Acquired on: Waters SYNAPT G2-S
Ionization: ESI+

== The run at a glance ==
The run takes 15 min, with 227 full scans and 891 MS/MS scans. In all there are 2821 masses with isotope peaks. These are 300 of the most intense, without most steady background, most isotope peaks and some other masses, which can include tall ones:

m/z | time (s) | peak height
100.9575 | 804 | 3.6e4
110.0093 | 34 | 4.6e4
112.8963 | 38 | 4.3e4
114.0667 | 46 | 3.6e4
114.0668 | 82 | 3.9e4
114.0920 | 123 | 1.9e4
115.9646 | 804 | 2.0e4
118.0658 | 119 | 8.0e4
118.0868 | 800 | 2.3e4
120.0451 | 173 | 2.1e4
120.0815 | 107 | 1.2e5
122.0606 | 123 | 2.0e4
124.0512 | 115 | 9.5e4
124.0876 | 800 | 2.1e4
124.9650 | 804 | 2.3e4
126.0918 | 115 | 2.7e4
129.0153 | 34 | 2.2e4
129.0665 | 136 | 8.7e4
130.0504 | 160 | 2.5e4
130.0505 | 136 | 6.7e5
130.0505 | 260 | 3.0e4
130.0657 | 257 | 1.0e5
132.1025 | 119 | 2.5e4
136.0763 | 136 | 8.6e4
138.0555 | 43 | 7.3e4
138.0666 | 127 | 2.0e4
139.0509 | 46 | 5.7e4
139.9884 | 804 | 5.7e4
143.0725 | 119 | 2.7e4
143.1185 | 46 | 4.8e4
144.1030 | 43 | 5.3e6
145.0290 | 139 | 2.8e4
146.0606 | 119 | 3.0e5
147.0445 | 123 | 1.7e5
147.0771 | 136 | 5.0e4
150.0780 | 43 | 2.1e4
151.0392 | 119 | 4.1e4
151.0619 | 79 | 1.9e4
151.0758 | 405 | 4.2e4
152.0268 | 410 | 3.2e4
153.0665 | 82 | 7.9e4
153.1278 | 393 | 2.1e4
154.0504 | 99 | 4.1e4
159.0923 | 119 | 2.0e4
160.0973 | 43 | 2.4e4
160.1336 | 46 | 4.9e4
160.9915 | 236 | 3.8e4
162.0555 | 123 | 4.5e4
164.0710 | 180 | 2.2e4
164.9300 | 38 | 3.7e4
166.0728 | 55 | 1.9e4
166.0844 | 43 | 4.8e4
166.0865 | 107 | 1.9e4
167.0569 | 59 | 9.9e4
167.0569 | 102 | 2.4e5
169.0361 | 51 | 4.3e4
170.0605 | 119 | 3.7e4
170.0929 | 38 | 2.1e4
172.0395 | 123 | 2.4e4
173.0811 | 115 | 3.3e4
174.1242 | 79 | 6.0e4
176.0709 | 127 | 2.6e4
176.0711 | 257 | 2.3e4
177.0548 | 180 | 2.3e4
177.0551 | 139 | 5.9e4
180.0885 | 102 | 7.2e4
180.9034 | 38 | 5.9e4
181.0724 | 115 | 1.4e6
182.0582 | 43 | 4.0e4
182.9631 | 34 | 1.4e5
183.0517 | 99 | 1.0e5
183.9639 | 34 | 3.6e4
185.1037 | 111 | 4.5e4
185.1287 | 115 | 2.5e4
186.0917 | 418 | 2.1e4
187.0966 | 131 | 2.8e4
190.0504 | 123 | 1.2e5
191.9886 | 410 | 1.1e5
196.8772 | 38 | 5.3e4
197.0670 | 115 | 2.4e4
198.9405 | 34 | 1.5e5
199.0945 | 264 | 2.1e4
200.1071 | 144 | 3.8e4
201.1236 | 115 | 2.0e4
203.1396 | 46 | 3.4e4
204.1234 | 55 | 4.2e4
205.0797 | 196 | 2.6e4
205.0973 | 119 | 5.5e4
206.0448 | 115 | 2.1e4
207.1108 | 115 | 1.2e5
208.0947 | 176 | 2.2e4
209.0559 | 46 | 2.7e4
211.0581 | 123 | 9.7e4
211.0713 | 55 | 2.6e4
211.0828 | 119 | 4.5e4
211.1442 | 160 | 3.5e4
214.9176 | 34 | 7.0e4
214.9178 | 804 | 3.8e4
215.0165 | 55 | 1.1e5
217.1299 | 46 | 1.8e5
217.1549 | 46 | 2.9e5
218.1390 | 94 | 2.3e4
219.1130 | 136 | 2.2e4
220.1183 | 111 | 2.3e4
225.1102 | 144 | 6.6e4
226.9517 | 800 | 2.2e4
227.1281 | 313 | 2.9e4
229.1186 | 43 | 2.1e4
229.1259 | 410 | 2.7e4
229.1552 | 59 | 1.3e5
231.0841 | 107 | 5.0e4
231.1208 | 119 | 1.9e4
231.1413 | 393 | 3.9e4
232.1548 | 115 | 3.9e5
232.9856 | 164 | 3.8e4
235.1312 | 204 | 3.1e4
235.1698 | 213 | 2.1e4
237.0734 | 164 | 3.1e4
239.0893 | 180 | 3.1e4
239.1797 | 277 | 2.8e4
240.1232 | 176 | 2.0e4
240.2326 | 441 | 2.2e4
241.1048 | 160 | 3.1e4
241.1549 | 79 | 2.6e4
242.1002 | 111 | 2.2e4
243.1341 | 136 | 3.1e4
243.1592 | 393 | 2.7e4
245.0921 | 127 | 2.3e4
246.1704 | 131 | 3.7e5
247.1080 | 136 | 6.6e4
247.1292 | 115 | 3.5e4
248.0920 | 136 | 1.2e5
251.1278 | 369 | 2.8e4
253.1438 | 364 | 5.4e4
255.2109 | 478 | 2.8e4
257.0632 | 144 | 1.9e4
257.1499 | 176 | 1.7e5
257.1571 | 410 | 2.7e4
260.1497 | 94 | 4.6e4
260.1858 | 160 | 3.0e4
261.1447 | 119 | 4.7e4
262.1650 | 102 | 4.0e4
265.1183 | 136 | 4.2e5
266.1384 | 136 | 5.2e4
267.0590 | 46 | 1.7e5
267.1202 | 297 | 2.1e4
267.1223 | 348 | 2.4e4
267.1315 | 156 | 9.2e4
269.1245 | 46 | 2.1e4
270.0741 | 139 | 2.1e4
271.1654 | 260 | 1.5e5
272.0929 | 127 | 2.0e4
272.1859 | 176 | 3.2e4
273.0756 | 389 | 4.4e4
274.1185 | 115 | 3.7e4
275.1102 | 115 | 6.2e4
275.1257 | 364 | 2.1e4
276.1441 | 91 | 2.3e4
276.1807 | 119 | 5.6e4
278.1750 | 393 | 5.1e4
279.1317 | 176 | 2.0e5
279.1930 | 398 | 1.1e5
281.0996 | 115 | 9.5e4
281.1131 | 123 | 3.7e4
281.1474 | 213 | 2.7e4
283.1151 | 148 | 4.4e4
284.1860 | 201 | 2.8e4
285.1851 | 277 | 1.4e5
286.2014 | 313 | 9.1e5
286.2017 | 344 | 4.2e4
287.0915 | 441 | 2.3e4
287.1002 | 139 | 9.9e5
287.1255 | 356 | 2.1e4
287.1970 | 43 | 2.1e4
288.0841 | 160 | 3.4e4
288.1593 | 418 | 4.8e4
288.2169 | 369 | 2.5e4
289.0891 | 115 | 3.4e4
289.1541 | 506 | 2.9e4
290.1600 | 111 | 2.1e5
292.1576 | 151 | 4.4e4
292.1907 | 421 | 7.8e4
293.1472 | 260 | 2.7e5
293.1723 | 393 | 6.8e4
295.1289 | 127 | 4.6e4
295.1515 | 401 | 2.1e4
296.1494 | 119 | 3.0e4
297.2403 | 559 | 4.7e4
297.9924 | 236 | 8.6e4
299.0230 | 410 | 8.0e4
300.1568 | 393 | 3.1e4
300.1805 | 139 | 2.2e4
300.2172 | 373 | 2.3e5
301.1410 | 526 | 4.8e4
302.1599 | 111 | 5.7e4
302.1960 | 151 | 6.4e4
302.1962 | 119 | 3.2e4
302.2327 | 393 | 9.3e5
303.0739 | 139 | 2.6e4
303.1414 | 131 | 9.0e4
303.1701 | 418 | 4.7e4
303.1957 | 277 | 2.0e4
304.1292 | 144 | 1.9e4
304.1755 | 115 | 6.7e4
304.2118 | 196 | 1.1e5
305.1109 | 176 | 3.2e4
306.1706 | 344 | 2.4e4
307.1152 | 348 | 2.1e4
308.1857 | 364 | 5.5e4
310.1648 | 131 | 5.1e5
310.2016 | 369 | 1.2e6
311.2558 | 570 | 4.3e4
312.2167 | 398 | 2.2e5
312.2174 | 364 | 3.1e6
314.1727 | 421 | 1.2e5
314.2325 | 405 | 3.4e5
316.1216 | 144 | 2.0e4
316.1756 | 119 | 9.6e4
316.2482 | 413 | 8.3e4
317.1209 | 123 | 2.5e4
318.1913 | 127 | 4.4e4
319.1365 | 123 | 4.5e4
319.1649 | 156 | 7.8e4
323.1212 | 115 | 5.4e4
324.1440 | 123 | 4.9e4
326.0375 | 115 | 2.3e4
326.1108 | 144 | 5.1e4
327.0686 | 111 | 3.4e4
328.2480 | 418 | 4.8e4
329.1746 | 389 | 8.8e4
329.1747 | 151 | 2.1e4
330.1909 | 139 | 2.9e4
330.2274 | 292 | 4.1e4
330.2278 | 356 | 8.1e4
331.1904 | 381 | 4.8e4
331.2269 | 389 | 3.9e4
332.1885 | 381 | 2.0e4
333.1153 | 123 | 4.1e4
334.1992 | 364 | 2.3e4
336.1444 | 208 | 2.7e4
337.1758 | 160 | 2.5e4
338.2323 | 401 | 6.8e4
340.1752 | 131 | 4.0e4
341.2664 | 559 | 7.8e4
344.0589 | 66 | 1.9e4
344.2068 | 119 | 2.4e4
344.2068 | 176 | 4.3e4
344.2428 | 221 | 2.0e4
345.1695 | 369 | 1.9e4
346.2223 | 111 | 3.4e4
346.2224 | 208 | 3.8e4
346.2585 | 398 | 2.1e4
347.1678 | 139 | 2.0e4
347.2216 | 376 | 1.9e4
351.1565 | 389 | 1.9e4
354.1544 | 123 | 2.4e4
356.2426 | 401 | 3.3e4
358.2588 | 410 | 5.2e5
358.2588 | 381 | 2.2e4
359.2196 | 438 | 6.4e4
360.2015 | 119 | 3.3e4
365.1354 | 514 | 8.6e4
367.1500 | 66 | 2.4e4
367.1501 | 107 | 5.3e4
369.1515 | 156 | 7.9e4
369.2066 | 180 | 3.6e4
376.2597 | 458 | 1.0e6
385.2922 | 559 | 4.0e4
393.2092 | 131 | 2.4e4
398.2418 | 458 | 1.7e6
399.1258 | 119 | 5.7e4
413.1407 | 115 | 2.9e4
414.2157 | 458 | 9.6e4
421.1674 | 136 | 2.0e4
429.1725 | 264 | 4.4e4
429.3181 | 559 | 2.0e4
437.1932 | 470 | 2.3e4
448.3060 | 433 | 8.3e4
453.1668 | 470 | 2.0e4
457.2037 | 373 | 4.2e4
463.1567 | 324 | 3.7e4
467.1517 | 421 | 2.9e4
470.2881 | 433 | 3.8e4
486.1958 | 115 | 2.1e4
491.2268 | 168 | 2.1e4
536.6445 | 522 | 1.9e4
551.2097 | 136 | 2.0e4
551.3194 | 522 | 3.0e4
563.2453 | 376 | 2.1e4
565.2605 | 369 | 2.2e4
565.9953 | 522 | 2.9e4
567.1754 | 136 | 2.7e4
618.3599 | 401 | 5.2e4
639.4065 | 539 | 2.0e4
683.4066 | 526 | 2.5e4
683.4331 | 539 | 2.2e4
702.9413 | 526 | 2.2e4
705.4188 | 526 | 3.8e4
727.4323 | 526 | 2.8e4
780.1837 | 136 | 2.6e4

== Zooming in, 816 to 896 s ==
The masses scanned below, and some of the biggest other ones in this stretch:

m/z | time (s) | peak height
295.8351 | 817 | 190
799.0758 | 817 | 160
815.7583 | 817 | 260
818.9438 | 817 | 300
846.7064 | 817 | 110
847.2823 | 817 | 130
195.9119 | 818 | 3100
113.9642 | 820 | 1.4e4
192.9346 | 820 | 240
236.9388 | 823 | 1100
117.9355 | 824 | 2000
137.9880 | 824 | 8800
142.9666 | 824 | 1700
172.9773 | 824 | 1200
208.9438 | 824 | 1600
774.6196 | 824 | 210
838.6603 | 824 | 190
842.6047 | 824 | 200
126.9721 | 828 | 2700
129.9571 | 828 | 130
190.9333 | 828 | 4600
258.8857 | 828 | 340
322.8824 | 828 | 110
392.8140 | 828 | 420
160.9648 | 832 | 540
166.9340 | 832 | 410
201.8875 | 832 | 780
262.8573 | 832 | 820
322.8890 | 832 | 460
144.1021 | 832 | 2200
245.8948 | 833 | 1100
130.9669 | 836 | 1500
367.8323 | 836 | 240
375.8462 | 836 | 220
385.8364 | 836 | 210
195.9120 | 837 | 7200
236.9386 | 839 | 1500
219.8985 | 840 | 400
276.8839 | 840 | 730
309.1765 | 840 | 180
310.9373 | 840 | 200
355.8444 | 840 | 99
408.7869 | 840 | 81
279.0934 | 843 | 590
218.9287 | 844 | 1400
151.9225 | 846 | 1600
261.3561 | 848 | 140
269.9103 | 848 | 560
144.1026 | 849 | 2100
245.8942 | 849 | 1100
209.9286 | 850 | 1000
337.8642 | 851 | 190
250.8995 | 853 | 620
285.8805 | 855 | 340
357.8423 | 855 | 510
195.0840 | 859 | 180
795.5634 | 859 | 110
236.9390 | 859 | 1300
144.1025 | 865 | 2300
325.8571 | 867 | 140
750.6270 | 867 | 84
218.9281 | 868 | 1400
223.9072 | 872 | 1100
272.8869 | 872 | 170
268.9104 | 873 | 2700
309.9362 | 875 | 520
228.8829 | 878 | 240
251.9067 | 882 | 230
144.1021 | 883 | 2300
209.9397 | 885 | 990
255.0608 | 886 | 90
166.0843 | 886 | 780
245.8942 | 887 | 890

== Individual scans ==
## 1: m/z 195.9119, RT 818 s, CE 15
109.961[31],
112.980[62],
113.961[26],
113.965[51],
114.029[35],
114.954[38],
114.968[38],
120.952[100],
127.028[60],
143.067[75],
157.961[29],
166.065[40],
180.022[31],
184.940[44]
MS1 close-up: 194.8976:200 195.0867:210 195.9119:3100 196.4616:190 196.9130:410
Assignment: Likely inorganic or metal-containing ion. This scan alone may not settle the call. Estimated probability 0.78.

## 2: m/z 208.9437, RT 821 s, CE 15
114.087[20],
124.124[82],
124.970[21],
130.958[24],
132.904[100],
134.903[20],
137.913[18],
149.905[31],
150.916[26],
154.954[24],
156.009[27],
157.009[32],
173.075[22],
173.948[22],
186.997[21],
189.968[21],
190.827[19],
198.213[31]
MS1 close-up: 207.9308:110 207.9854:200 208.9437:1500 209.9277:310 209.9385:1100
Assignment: Likely inorganic or metal-containing ion. This scan alone may not settle the call. Estimated probability 0.78.

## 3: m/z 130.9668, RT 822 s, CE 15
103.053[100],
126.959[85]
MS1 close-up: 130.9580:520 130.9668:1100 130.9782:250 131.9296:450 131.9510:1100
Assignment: Likely inorganic or metal-containing ion. This scan alone may not settle the call. Estimated probability 0.78. The spectrum may be mixed.

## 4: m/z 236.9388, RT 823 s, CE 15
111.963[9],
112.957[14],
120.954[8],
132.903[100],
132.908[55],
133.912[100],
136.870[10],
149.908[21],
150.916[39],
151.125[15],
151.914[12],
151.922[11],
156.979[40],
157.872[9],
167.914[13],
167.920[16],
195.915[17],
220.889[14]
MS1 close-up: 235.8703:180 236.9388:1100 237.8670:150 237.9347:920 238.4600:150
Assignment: Likely inorganic or metal-containing ion. This scan alone may not settle the call. Estimated probability 0.78. The spectrum may be mixed.

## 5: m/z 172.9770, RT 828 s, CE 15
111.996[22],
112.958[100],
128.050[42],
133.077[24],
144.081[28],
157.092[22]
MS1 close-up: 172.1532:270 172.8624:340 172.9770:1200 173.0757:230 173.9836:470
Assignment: Likely inorganic or metal-containing ion. This scan alone may not settle the call. Estimated probability 0.78. The spectrum may be mixed.

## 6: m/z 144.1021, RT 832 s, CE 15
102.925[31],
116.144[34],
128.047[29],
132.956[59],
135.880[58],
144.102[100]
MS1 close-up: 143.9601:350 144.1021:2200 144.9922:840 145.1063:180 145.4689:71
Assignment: Best ion formula, uncertain: C7H14NO2+. Some main peaks are unassigned, so the spectrum may be mixed.

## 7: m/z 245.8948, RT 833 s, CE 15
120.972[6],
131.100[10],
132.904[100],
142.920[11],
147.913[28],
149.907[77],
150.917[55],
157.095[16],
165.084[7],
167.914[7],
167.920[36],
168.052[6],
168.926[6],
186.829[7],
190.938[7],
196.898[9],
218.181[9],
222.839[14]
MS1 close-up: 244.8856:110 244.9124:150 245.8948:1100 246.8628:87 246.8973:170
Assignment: Likely inorganic or metal-containing ion. Estimated probability 0.80.

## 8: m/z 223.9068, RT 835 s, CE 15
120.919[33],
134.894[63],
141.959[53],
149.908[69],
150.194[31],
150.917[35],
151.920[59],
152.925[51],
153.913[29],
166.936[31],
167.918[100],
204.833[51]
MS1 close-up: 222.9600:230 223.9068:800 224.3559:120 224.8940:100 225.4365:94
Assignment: Likely inorganic or metal-containing ion. This scan alone may not settle the call. Estimated probability 0.78. The spectrum may be mixed.

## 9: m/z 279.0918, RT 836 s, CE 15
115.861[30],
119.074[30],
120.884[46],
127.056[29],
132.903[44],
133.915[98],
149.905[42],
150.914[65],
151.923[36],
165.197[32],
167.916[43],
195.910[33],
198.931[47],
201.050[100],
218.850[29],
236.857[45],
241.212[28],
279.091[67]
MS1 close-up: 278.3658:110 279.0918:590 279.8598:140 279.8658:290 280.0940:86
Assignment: Best ion formula, uncertain: C18H16OP+. This scan alone may not settle the call. Some main peaks are unassigned, so the spectrum may be mixed. The spectrum may be mixed.

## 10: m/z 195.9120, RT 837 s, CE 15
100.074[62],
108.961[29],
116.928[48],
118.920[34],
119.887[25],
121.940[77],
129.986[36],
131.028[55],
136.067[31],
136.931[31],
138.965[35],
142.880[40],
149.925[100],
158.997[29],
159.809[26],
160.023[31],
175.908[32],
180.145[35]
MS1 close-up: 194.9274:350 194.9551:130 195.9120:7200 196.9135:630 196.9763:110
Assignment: Likely inorganic or metal-containing ion. This scan alone may not settle the call. Estimated probability 0.78.

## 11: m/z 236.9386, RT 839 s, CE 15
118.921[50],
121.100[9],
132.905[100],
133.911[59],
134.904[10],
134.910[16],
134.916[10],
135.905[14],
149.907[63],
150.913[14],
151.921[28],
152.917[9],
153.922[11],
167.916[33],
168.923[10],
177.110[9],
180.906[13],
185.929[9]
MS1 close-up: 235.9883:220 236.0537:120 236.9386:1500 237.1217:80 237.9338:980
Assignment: Likely inorganic or metal-containing ion. Estimated probability 0.80.

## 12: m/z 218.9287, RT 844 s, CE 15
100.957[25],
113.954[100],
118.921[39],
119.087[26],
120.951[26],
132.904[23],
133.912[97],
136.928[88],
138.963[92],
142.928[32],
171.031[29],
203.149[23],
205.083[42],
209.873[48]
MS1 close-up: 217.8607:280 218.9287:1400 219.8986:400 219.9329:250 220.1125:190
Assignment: Precursor loses HPO3 to 138.963, H3PO4 to 120.951. Formula: undetermined. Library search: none.

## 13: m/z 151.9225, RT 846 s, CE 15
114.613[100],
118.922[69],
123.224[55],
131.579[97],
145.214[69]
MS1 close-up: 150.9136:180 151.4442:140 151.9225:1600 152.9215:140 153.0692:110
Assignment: Likely inorganic or metal-containing ion. This scan alone may not settle the call. Estimated probability 0.78.

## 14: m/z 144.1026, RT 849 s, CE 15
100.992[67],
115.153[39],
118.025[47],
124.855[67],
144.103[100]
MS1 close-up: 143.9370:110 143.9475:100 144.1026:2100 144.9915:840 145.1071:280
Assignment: Best ion formula, uncertain: C7H14NO2+. Some main peaks are unassigned, so the spectrum may be mixed.

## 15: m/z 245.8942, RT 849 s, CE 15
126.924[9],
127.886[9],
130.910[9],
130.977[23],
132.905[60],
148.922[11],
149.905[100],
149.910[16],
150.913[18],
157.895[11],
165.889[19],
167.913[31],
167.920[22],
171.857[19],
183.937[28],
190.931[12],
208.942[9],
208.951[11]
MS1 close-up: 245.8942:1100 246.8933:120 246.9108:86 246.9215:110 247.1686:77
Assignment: Likely inorganic or metal-containing ion. Estimated probability 0.80.

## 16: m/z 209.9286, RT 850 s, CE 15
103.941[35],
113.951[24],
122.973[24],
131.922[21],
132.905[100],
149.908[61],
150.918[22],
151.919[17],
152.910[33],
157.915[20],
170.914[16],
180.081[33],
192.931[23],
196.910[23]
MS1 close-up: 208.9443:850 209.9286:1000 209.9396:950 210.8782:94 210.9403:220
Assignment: Likely inorganic or metal-containing ion. This scan alone may not settle the call. Estimated probability 0.78. The spectrum may be mixed.

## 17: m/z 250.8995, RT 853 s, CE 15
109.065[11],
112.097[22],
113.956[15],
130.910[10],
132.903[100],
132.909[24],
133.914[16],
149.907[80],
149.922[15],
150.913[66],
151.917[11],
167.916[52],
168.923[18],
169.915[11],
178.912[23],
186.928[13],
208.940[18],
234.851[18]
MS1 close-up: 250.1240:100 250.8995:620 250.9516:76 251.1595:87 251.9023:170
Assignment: Likely inorganic or metal-containing ion. Estimated probability 0.80. The spectrum may be mixed.

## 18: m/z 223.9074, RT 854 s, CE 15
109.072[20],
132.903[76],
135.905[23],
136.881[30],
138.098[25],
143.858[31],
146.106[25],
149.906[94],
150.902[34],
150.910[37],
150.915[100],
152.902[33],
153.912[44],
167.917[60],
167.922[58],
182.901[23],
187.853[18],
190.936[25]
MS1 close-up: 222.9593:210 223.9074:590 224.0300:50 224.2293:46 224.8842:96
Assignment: Likely inorganic or metal-containing ion. This scan alone may not settle the call. Estimated probability 0.78. The spectrum may be mixed.

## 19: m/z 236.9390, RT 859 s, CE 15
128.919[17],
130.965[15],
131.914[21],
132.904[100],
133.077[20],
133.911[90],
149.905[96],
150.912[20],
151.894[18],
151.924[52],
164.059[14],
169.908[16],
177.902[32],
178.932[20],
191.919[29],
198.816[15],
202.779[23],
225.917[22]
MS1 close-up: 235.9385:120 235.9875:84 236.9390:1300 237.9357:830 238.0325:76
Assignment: Likely inorganic or metal-containing ion. This scan alone may not settle the call. Estimated probability 0.78.

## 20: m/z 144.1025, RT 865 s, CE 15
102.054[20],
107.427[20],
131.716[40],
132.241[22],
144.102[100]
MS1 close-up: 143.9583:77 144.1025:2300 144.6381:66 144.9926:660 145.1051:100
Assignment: Best ion formula, uncertain: C7H14NO2+. This scan alone may not settle the call.

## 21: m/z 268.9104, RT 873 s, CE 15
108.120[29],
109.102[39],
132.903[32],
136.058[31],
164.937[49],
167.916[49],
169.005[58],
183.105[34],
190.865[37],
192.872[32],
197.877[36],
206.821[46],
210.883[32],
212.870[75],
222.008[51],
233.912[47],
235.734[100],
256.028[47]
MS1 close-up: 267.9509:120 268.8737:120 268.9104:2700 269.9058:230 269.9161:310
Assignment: Precursor loses C6H6 to 190.865. Formula: undetermined. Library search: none.

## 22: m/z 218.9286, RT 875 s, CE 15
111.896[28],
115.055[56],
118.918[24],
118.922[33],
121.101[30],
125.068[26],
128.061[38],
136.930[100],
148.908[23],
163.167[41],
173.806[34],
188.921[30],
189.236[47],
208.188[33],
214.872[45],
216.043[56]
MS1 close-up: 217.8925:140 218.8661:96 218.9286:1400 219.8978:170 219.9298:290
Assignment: Formula: undetermined. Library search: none.

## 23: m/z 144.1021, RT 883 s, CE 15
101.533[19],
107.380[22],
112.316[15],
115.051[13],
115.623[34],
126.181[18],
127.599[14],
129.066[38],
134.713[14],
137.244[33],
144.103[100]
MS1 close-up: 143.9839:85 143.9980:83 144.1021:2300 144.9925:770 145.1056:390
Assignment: Best ion formula, uncertain: C7H14NO2+. Some main peaks are unassigned, so the spectrum may be mixed.

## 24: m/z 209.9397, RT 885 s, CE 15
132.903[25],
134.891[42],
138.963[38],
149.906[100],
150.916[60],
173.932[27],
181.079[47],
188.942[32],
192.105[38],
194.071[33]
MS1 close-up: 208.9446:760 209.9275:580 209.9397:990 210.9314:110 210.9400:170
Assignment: Likely inorganic or metal-containing ion. This scan alone may not settle the call. Estimated probability 0.78. The spectrum may be mixed.

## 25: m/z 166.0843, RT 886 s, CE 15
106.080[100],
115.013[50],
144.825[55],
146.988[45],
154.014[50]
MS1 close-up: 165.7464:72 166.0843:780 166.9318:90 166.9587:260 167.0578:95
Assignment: Best ion formula, uncertain: C7H13NNaO2+. This ion alone may not settle the call. Some main peaks are unassigned, so the spectrum may be mixed.

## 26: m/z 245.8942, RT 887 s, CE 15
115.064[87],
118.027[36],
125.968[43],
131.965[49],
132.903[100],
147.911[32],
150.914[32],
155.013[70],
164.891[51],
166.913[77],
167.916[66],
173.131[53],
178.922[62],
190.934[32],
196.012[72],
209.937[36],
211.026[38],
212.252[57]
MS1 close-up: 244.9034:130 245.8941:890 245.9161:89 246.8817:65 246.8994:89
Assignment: Likely inorganic or metal-containing ion. This scan alone may not settle the call. Estimated probability 0.78.

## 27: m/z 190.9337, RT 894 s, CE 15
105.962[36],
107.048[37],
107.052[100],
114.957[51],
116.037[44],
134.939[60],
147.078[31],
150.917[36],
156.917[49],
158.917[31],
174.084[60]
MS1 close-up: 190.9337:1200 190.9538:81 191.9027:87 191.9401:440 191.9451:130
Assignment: Likely inorganic or metal-containing ion. This scan alone may not settle the call. Estimated probability 0.78.

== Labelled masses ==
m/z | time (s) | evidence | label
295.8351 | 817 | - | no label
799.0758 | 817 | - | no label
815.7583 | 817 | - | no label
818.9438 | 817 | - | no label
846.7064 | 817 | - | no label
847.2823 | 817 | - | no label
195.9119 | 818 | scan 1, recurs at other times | probably an inorganic or metal-containing ion (perhaps background, or a peak's tail)
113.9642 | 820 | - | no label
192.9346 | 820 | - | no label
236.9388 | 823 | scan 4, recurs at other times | probably an inorganic or metal-containing ion (perhaps background, or a peak's tail)
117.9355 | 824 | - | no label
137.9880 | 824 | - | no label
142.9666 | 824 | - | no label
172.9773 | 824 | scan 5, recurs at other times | probably an inorganic or metal-containing ion (perhaps background, or a peak's tail)
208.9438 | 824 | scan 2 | probably an inorganic or metal-containing ion
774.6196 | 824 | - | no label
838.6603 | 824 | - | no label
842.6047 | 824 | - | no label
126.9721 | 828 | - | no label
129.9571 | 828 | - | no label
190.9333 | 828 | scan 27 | probably an inorganic or metal-containing ion
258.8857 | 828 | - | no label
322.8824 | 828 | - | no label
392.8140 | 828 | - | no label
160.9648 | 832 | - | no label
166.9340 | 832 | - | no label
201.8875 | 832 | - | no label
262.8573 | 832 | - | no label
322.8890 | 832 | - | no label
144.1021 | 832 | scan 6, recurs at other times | tentatively C7H14NO2+ (the spectrum may be mixed) (perhaps background, or a peak's tail)
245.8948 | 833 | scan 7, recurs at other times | probably an inorganic or metal-containing ion (perhaps background, or a peak's tail)
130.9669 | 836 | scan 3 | probably an inorganic or metal-containing ion
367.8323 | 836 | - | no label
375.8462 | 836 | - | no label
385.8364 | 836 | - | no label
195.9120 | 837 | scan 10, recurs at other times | probably an inorganic or metal-containing ion (perhaps background, or a peak's tail)
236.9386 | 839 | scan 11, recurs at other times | probably an inorganic or metal-containing ion (perhaps background, or a peak's tail)
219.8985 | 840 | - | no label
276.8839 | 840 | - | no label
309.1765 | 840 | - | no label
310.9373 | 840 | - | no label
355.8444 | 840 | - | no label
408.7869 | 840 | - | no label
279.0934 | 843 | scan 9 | tentatively C18H16OP+ (the spectrum may be mixed)
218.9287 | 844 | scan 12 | no label
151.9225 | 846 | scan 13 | probably an inorganic or metal-containing ion
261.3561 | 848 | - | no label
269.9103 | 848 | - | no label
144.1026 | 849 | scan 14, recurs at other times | tentatively C7H14NO2+ (the spectrum may be mixed) (perhaps background, or a peak's tail)
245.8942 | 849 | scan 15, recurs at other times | probably an inorganic or metal-containing ion (perhaps background, or a peak's tail)
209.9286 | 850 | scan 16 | probably an inorganic or metal-containing ion
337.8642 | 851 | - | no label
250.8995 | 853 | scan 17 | probably an inorganic or metal-containing ion
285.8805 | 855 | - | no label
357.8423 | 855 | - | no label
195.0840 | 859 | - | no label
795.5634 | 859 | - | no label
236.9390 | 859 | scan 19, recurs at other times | probably an inorganic or metal-containing ion (perhaps background, or a peak's tail)
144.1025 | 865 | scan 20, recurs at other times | tentatively C7H14NO2+ (perhaps background, or a peak's tail)
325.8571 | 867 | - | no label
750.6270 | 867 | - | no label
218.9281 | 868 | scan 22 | no label
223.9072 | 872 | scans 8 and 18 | probably an inorganic or metal-containing ion
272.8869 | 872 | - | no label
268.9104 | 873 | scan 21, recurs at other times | no label (perhaps background, or a peak's tail)
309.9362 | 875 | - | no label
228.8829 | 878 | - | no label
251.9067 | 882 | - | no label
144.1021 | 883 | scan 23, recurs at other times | tentatively C7H14NO2+ (the spectrum may be mixed) (perhaps background, or a peak's tail)
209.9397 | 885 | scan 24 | probably an inorganic or metal-containing ion
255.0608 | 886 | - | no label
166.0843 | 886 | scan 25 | tentatively C7H13NNaO2+ (the spectrum may be mixed)
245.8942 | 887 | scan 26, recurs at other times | probably an inorganic or metal-containing ion (perhaps background, or a peak's tail)